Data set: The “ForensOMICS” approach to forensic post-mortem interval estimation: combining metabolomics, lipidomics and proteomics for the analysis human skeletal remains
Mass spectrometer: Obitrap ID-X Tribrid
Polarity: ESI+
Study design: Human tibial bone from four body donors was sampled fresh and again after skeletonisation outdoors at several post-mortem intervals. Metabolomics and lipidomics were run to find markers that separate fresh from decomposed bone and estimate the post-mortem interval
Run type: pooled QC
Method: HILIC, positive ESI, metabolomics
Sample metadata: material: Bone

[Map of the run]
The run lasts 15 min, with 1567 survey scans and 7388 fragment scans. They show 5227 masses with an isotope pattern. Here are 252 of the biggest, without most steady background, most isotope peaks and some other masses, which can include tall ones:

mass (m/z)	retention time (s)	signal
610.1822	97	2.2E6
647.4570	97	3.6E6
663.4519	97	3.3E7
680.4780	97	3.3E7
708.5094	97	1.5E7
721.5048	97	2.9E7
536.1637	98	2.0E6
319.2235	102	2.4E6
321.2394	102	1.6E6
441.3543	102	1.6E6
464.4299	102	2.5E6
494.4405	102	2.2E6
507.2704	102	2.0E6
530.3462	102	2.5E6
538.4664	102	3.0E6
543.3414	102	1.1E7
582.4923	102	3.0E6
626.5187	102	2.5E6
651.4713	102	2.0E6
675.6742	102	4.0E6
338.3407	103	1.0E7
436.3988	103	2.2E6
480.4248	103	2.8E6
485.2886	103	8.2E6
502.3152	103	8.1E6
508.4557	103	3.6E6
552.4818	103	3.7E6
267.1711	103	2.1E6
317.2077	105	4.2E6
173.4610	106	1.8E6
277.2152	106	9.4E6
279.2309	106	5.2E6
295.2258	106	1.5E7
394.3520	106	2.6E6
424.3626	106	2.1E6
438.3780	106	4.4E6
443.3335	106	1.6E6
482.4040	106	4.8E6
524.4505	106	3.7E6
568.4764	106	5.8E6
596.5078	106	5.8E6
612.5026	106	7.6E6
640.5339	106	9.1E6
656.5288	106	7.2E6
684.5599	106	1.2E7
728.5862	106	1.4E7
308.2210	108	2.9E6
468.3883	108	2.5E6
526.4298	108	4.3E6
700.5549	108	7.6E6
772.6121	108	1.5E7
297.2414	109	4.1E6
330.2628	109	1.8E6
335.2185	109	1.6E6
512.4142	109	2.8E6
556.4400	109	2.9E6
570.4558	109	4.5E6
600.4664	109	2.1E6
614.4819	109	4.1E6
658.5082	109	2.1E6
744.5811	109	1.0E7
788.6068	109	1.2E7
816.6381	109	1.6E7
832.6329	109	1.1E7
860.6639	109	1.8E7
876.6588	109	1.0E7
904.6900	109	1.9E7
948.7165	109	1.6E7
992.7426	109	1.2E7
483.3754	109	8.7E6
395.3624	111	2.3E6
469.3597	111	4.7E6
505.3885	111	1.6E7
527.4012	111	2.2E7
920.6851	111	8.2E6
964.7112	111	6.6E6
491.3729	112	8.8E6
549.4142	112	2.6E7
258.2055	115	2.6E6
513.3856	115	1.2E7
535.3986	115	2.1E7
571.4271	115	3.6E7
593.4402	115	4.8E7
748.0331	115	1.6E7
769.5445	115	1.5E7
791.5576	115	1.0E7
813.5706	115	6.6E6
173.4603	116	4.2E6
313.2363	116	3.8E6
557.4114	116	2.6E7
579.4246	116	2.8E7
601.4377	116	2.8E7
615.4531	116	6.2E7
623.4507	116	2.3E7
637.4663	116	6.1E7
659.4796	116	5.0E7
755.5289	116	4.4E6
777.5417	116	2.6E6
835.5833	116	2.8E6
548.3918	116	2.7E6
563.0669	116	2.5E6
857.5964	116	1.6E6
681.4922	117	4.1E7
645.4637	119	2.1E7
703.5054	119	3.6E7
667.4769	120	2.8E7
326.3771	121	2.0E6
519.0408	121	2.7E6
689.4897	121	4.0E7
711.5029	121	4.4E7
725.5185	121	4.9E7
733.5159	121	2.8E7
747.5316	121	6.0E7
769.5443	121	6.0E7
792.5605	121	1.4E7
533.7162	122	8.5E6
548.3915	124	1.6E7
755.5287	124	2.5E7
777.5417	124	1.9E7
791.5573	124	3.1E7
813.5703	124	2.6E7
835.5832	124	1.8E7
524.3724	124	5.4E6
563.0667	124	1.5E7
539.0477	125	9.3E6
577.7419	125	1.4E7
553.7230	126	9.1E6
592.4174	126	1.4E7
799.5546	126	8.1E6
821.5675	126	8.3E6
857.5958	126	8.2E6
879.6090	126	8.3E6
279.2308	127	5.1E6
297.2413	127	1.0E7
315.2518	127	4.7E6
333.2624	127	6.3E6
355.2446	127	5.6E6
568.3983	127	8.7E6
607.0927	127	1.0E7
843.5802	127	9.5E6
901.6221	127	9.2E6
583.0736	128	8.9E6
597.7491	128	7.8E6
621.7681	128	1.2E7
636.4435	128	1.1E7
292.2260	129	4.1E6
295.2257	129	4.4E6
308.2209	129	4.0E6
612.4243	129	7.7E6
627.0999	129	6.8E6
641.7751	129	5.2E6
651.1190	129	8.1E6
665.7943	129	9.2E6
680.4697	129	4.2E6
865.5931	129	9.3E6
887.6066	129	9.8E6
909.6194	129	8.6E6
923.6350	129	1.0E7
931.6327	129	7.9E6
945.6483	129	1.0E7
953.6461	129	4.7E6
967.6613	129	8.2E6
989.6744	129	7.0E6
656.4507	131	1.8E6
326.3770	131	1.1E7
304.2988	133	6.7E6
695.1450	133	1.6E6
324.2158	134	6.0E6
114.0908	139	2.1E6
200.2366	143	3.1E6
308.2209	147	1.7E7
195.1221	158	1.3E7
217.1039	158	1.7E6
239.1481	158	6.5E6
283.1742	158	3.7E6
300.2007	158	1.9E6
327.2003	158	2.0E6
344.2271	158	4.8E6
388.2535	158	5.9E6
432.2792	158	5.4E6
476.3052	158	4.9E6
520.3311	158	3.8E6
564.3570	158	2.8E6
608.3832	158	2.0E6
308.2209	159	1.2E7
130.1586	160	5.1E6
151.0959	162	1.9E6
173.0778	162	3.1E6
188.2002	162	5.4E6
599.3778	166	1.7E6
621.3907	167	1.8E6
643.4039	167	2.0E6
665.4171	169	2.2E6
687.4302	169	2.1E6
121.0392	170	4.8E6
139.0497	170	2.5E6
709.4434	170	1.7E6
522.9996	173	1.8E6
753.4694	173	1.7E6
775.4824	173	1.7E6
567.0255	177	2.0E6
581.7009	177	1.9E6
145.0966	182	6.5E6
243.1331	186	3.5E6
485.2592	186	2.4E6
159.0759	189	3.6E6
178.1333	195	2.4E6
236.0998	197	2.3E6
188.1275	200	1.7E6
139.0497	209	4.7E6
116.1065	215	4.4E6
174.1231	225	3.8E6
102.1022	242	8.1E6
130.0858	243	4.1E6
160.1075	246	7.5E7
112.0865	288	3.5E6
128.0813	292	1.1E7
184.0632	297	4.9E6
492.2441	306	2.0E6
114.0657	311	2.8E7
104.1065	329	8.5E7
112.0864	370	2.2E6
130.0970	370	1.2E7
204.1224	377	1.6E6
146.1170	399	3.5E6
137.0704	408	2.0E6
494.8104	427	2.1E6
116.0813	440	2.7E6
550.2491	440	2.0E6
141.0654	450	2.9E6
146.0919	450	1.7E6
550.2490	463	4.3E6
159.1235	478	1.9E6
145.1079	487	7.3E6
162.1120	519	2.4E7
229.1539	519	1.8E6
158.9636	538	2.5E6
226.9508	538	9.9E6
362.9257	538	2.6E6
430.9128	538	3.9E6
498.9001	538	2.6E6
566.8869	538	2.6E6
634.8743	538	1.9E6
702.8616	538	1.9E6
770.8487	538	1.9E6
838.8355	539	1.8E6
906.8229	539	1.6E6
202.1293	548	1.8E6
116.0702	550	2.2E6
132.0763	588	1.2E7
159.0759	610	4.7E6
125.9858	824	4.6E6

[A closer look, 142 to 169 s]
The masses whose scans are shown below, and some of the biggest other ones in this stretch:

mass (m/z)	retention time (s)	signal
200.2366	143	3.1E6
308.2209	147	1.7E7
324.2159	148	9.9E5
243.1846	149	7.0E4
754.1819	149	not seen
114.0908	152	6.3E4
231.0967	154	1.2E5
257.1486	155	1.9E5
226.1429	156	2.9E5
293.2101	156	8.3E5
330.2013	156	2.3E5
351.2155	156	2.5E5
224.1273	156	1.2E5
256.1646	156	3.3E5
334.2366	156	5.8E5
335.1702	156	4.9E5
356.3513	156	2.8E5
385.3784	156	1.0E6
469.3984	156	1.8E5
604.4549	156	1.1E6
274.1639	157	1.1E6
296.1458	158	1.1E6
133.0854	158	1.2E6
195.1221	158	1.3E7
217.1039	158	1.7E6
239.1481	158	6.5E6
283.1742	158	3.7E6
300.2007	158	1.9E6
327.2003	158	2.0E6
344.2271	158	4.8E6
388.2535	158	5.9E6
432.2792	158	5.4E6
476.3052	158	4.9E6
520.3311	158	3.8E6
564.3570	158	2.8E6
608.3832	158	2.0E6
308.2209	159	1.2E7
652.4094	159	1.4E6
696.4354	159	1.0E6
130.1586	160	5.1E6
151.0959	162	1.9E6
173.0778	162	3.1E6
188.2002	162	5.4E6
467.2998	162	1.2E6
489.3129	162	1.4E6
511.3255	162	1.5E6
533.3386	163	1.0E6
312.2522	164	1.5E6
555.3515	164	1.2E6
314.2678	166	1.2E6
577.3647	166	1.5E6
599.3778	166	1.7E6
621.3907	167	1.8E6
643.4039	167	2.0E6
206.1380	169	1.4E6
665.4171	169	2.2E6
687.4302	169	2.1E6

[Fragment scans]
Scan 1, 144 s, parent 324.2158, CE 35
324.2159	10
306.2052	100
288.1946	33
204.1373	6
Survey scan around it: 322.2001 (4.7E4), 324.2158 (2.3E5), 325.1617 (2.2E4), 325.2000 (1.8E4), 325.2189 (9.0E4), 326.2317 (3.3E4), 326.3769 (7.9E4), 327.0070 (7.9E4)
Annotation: Ion C18H30NO4+, likely [M+H]+ of C18H29NO4; structure open.
Annotated peaks:
  204.1373: C13H18NO+ (loss of C5H12O3)
  288.1946: C18H26NO2+ (loss of 2 H2O)
  306.2052: C18H28NO3+ (loss of H2O)
  324.2159: C18H30NO4+ (precursor)

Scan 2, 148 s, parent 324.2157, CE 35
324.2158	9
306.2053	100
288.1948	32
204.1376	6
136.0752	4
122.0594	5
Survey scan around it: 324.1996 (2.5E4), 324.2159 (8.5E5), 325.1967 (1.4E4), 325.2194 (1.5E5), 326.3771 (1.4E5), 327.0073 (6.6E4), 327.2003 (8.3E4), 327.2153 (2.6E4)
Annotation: Ion C18H30NO4+, likely [M+H]+ of C18H29NO4; structure open.
Annotated peaks:
  122.0594: C7H8NO+
  136.0752: C8H10NO+ (loss of C10H20O3)
  204.1376: C13H18NO+ (loss of C5H12O3)
  288.1948: C18H26NO2+ (loss of 2 H2O)
  306.2053: C18H28NO3+ (loss of H2O)
  324.2158: C18H30NO4+ (precursor)

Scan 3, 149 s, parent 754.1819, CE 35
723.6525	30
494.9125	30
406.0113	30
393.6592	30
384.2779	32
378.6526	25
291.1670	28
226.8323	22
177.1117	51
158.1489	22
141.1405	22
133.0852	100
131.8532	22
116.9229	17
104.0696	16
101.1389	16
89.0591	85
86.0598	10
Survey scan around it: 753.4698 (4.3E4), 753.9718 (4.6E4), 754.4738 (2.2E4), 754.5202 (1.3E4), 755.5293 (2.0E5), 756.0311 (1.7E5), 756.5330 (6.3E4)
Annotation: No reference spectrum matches. No formula scored well.

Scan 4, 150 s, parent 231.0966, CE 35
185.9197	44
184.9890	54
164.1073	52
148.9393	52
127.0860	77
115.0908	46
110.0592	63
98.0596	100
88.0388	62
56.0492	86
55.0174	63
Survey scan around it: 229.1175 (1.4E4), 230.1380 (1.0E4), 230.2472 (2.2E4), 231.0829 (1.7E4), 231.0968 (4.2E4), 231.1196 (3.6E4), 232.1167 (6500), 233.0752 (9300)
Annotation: Best ion formula, uncertain: C9H15N2O5+. The spectrum may be mixed.
Annotated peaks:
  55.0174: C3H3O+ (loss of C6H12N2O4)
  56.0492: C3H6N+ (loss of C6H9NO5)
  88.0388: C3H6NO2+ (loss of C6H9NO3)
  98.0596: C5H8NO+ (loss of C4H7NO4)
  110.0592: C6H8NO+ (loss of C3H7NO4)
  127.0860: C6H11N2O+ (loss of C3H4O4)

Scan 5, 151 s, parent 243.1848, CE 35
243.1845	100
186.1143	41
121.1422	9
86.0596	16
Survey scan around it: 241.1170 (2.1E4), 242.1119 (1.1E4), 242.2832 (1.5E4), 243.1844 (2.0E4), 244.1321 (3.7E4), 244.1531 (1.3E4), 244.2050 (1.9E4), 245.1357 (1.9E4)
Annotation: Best ion formula, uncertain: C16H23N2+.
Annotated peaks:
  186.1143: C12H14N2+•
  243.1845: C16H23N2+ (precursor)

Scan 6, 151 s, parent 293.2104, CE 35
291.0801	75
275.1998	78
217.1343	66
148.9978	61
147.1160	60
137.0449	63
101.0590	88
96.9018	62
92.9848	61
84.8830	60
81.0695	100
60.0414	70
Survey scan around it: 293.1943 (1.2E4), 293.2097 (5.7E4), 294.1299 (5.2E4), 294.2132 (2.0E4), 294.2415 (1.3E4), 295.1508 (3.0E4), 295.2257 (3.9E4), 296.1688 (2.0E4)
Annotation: Best ion formula, uncertain: C18H29O3+. Some main peaks are unassigned, so the spectrum may be mixed.

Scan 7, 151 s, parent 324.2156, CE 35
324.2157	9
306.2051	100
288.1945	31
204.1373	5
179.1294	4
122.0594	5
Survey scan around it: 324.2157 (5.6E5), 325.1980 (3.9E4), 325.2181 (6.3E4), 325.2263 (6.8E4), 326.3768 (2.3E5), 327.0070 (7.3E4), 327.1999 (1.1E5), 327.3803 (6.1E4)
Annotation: Ion C18H30NO4+, likely [M+H]+ of C18H29NO4; structure open.
Annotated peaks:
  122.0594: C7H8NO+
  204.1373: C13H18NO+ (loss of C5H12O3)
  288.1945: C18H26NO2+ (loss of 2 H2O)
  306.2051: C18H28NO3+ (loss of H2O)
  324.2157: C18H30NO4+ (precursor)

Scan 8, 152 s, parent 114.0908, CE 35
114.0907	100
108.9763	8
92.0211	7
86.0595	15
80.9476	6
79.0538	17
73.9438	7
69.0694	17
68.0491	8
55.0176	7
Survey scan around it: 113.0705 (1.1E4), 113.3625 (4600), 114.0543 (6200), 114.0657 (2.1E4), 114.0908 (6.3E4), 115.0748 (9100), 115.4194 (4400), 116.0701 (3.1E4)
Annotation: Ion C6H12NO+, likely [M+H]+ of C6H11NO; structure open.
Structure candidates for C6H11NO [M+H]+, most likely first:
  Caprolactam, OC1=NCCCCC1: 35%
  something else: 65%
Annotated peaks:
  55.0176: C3H3O+ (loss of C3H9N)
  68.0491: C4H6N+ (loss of C2H6O)
  69.0694: C5H9+ (loss of CH3NO)
  79.0538: C6H7+ (loss of H2O + NH3)
  86.0595: C4H8NO+ (loss of C2H4)
  114.0907: C6H12NO+ (precursor)

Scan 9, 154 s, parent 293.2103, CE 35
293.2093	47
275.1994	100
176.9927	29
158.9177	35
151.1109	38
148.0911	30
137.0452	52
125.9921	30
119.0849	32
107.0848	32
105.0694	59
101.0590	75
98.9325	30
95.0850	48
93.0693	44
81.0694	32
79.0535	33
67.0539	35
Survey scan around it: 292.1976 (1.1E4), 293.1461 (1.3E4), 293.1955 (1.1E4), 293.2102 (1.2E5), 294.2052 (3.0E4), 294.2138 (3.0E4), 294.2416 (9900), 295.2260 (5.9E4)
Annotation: Ion formula C18H29O3+; adduct and structure open.
Annotated peaks:
  67.0539: C5H7+
  79.0535: C6H7+
  81.0694: C6H9+
  93.0693: C7H9+
  95.0850: C7H11+ (loss of C11H18O3)
  101.0590: C5H9O2+ (loss of C13H20O)
  105.0694: C8H9+ (loss of C10H20O3)
  107.0848: C8H11+ (loss of C10H18O3)
  119.0849: C9H11+ (loss of C9H18O3)
  151.1109: C10H15O+ (loss of C8H14O2)
  275.1994: C18H27O2+ (loss of H2O)
  293.2093: C18H29O3+ (precursor)

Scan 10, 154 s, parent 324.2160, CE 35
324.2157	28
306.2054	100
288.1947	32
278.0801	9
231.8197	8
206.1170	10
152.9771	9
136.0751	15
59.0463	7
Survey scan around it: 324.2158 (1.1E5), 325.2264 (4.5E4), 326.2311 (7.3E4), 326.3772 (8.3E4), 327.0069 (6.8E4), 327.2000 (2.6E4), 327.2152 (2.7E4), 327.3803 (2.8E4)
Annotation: Ion C18H30NO4+, likely [M+H]+ of C18H29NO4; structure open.
Annotated peaks:
  136.0751: C8H10NO+ (loss of C10H20O3)
  206.1170: C12H16NO2+ (loss of C6H14O2)
  288.1947: C18H26NO2+ (loss of 2 H2O)
  306.2054: C18H28NO3+ (loss of H2O)
  324.2157: C18H30NO4+ (precursor)

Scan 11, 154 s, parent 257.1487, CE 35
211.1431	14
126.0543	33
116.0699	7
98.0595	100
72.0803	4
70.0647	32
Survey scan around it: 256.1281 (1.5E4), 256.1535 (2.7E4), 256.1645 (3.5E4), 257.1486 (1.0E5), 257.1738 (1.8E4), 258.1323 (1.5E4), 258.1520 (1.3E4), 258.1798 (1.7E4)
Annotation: Ion C12H21N2O4+, likely [M+H]+ of C12H20N2O4; structure open. Class: Carboxylic acids and derivatives.
Structure candidates for C12H20N2O4 [M+H]+, most likely first:
  CCC(C)C(NC(=O)CN1CCCC1=O)C(=O)O: 16%
  CCC(C)C(NC(=O)C1CCCN1C=O)C(=O)O (in silico): 12%
  something else: 72%
Annotated peaks:
  70.0647: C4H8N+ (loss of C8H13NO4)
  72.0803: C4H10N+ (loss of C8H11NO4)
  98.0595: C5H8NO+ (loss of C7H13NO3)
  116.0699: C5H10NO2+ (loss of C7H11NO2)
  126.0543: C6H8NO2+ (loss of C6H13NO2)
  211.1431: C11H19N2O2+ (loss of CH2O2)

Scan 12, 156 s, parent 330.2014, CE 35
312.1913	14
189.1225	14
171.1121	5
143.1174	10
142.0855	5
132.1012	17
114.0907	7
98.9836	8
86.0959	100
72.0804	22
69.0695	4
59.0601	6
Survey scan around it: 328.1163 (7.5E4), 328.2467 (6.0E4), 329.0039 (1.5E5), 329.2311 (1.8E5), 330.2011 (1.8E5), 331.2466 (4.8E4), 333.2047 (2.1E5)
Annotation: Ion C15H28N3O5+, likely [M+H]+ of C15H27N3O5; structure open.
Annotated peaks:
  59.0601: C2H7N2+
  69.0695: C5H9+
  72.0804: C4H10N+
  86.0959: C5H12N+
  114.0907: C6H12NO+
  132.1012: C6H14NO2+ (loss of C9H14N2O3)
  142.0855: C7H12NO2+ (loss of C8H16N2O3)
  143.1174: C7H15N2O+ (loss of C8H13NO4)
  171.1121: C8H15N2O2+ (loss of C7H13NO3)
  189.1225: C8H17N2O3+ (loss of C7H11NO2)

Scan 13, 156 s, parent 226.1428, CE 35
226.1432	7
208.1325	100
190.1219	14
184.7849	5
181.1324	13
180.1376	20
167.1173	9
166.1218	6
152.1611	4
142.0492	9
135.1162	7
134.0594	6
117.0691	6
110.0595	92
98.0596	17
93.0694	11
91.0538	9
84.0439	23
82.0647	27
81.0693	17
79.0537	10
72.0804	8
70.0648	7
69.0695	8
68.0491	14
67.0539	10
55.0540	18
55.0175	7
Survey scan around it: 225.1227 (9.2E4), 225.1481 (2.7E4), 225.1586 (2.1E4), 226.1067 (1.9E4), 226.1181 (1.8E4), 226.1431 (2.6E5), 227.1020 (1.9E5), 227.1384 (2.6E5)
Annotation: Ion C12H20NO3+, likely [M+H]+ of C12H19NO3; structure open.
Annotated peaks:
  55.0175: C3H3O+ (loss of C9H17NO2)
  55.0540: C4H7+ (loss of C8H13NO3)
  67.0539: C5H7+ (loss of C7H13NO3)
  68.0491: C4H6N+ (loss of C8H14O3)
  69.0695: C5H9+ (loss of C7H11NO3)
  70.0648: C4H8N+ (loss of C8H12O3)
  72.0804: C4H10N+ (loss of C8H10O3)
  79.0537: C6H7+ (loss of C6H13NO3)
  81.0693: C6H9+ (loss of C6H11NO3)
  82.0647: C5H8N+ (loss of C7H12O3)
  84.0439: C4H6NO+ (loss of C8H14O2)
  91.0538: C7H7+ (loss of C5H13NO3)
  93.0694: C7H9+ (loss of C5H11NO3)
  98.0596: C5H8NO+ (loss of C7H12O2)
  110.0595: C6H8NO+ (loss of C6H12O2)
  117.0691: C9H9+
  135.1162: C10H15+ (loss of C2H5NO3)
  142.0492: C6H8NO3+ (loss of C6H12)
  166.1218: C10H16NO+ (loss of C2H4O2)
  180.1376: C11H18NO+ (loss of CH2O2)
  190.1219: C12H16NO+ (loss of 2 H2O)
  208.1325: C12H18NO2+ (loss of H2O)
  226.1432: C12H20NO3+ (precursor)

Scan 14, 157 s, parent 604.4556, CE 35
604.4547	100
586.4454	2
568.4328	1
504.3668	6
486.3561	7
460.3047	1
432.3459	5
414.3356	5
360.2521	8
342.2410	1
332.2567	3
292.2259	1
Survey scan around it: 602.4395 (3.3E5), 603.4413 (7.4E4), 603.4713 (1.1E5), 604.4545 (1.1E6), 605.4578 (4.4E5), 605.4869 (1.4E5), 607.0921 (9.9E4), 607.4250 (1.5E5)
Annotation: Best ion formula, uncertain: C36H62NO6+. Another ion of the same compound would help confirm this.
Annotated peaks:
  292.2259: C18H30NO2+
  332.2567: C21H34NO2+
  342.2410: C22H32NO2+
  360.2521: C22H34NO3+
  414.3356: C27H44NO2+ (loss of C9H18O4)
  432.3459: C27H46NO3+ (loss of C9H16O3)
  460.3047: C27H42NO5+ (loss of C9H20O)
  486.3561: C30H48NO4+ (loss of C6H14O2)
  504.3668: C30H50NO5+ (loss of C6H12O)
  568.4328: C36H58NO4+ (loss of 2 H2O)
  586.4454: C36H60NO5+ (loss of H2O)
  604.4547: C36H62NO6+ (precursor)

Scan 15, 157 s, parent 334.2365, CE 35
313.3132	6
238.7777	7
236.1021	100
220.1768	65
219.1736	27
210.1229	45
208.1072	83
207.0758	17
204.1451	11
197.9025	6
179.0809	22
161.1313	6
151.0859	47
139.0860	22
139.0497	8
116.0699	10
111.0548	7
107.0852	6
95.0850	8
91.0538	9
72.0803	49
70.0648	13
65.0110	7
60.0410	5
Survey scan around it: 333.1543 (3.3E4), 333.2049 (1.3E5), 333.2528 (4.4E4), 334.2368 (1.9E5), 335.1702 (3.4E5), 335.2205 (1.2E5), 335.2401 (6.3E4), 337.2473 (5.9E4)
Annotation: Best ion formula, uncertain: C20H32NO3+. Some main peaks are unassigned, so the spectrum may be mixed.

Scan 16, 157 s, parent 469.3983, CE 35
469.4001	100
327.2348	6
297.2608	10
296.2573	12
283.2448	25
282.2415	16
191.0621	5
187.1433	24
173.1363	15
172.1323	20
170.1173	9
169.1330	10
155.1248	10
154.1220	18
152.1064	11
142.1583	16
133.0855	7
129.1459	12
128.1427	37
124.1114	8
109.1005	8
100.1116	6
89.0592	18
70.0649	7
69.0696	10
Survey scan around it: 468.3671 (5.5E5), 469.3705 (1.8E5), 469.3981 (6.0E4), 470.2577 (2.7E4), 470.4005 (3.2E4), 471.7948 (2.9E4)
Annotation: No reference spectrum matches. No formula scored well. The spectrum may be mixed.

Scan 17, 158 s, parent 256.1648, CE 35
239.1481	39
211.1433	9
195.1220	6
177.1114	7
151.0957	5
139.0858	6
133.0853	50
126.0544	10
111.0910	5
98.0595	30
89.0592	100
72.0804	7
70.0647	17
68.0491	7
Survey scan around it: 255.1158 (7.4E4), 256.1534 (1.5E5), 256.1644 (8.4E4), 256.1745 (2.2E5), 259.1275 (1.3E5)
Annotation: Best ion formula, uncertain: C12H22N3O3+. Class: Carboxylic acids and derivatives. The spectrum may be mixed.
Annotated peaks:
  68.0491: C4H6N+ (loss of C8H16N2O3)
  70.0647: C4H8N+ (loss of C8H14N2O3)
  72.0804: C4H10N+ (loss of C8H12N2O3)
  98.0595: C5H8NO+ (loss of C7H14N2O2)
  111.0910: C6H11N2+ (loss of C6H11NO3)
  126.0544: C6H8NO2+ (loss of C6H14N2O)
  139.0858: C7H11N2O+ (loss of C5H11NO2)
  211.1433: C11H19N2O2+ (loss of CH3NO)

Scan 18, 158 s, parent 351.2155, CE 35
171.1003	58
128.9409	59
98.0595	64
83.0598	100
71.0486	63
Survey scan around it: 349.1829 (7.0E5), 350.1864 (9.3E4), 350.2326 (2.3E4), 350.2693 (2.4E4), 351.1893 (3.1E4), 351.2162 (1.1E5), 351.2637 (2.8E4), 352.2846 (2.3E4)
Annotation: Best ion formula, uncertain: C20H31O5+. A better scan would help confirm this.

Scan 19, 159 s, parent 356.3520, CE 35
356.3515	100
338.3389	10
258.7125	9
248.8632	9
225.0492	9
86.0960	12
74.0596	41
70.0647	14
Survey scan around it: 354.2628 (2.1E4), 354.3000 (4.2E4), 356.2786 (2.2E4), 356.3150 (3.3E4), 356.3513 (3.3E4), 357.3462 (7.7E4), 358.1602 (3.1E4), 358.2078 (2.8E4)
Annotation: Ion formula C22H46NO2+; adduct and structure open. A better scan would help confirm this. The spectrum may be mixed.
Annotated peaks:
  70.0647: C4H8N+
  74.0596: C3H8NO+
  86.0960: C5H12N+
  356.3515: C22H46NO2+ (precursor)

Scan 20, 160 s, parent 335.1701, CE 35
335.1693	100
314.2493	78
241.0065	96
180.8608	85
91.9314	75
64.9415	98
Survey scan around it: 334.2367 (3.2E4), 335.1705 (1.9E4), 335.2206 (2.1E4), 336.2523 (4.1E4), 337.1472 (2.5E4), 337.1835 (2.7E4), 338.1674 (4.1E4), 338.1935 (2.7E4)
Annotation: Best ion formula, uncertain: C16H23N4O4+. A better scan would help confirm this. Some main peaks are unassigned, so the spectrum may be mixed. The spectrum may be mixed.

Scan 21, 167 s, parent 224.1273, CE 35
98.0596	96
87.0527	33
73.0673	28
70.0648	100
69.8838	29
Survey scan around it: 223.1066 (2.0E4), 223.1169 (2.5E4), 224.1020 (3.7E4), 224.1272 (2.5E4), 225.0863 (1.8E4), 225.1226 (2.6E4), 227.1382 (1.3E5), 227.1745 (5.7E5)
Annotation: Ion formula C12H18NO3+; adduct and structure open.
Annotated peaks:
  70.0648: C4H8N+ (loss of C8H10O3)
  98.0596: C5H8NO+ (loss of C7H10O2)

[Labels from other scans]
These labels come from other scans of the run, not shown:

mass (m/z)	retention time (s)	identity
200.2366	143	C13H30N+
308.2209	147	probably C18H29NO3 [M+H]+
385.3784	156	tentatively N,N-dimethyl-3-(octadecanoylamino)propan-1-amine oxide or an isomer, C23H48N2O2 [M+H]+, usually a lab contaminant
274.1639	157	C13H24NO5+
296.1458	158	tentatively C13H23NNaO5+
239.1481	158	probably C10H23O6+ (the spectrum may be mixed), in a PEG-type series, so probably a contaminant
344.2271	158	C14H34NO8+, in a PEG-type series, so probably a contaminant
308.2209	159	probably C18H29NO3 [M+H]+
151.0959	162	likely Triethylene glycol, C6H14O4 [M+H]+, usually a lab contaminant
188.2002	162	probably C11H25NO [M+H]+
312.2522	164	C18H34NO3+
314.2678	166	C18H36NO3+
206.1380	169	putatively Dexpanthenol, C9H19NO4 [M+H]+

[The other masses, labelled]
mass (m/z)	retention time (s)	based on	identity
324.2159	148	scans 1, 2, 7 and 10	probably C18H29NO4 [M+H]+
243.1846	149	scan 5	tentatively C16H23N2+
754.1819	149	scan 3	unlabelled
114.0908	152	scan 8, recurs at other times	probably C6H11NO [M+H]+ (perhaps background, or a peak's tail)
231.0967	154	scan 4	tentatively C9H15N2O5+ (the spectrum may be mixed)
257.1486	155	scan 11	probably C12H20N2O4 [M+H]+
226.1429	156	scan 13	probably C12H19NO3 [M+H]+
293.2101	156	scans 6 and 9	tentatively C18H29O3+ (the spectrum may be mixed)
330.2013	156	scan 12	probably C15H27N3O5 [M+H]+
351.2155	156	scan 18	tentatively C20H31O5+
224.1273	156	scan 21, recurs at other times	C12H18NO3+ (perhaps background, or a peak's tail)
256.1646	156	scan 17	tentatively C12H22N3O3+ (the spectrum may be mixed)
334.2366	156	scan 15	tentatively C20H32NO3+ (the spectrum may be mixed)
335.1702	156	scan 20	tentatively C16H23N4O4+ (the spectrum may be mixed)
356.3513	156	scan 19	probably C22H46NO2+ (the spectrum may be mixed)
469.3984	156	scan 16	unlabelled
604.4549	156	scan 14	tentatively C36H62NO6+
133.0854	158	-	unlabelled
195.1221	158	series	likely an ethoxylated polymer, in a series with steps of C2H4O
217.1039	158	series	likely an ethoxylated polymer, in a series with steps of C2H4O
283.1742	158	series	likely an ethoxylated polymer, in a series with steps of C2H4O
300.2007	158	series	likely an ethoxylated polymer, in a series with steps of C2H4O
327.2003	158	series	likely an ethoxylated polymer, in a series with steps of C2H4O
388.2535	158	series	likely an ethoxylated polymer, in a series with steps of C2H4O
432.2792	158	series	likely an ethoxylated polymer, in a series with steps of C2H4O
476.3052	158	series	likely an ethoxylated polymer, in a series with steps of C2H4O
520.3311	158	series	likely an ethoxylated polymer, in a series with steps of C2H4O
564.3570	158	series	likely an ethoxylated polymer, in a series with steps of C2H4O
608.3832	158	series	likely an ethoxylated polymer, in a series with steps of C2H4O
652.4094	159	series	likely an ethoxylated polymer, in a series with steps of C2H4O
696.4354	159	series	likely an ethoxylated polymer, in a series with steps of C2H4O
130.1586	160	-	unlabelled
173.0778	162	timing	probably [M+Na]+ of the molecule that gives 151.0959 (likely Triethylene glycol), usually a lab contaminant
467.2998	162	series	likely an ethoxylated polymer, in a series with steps of C2H4O
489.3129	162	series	likely an ethoxylated polymer, in a series with steps of C2H4O
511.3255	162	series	likely an ethoxylated polymer, in a series with steps of C2H4O
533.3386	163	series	likely an ethoxylated polymer, in a series with steps of C2H4O
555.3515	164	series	likely an ethoxylated polymer, in a series with steps of C2H4O
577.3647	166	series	likely an ethoxylated polymer, in a series with steps of C2H4O
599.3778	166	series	likely an ethoxylated polymer, in a series with steps of C2H4O
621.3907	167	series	likely an ethoxylated polymer, in a series with steps of C2H4O
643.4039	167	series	likely an ethoxylated polymer, in a series with steps of C2H4O
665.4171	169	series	likely an ethoxylated polymer, in a series with steps of C2H4O
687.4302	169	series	likely an ethoxylated polymer, in a series with steps of C2H4O

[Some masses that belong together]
- At 162 s, 2 masses probably come from one molecule, likely Triethylene glycol (C6H14O4), usually a lab contaminant: 151.0959 [M+H]+ and 173.0778 [M+Na]+.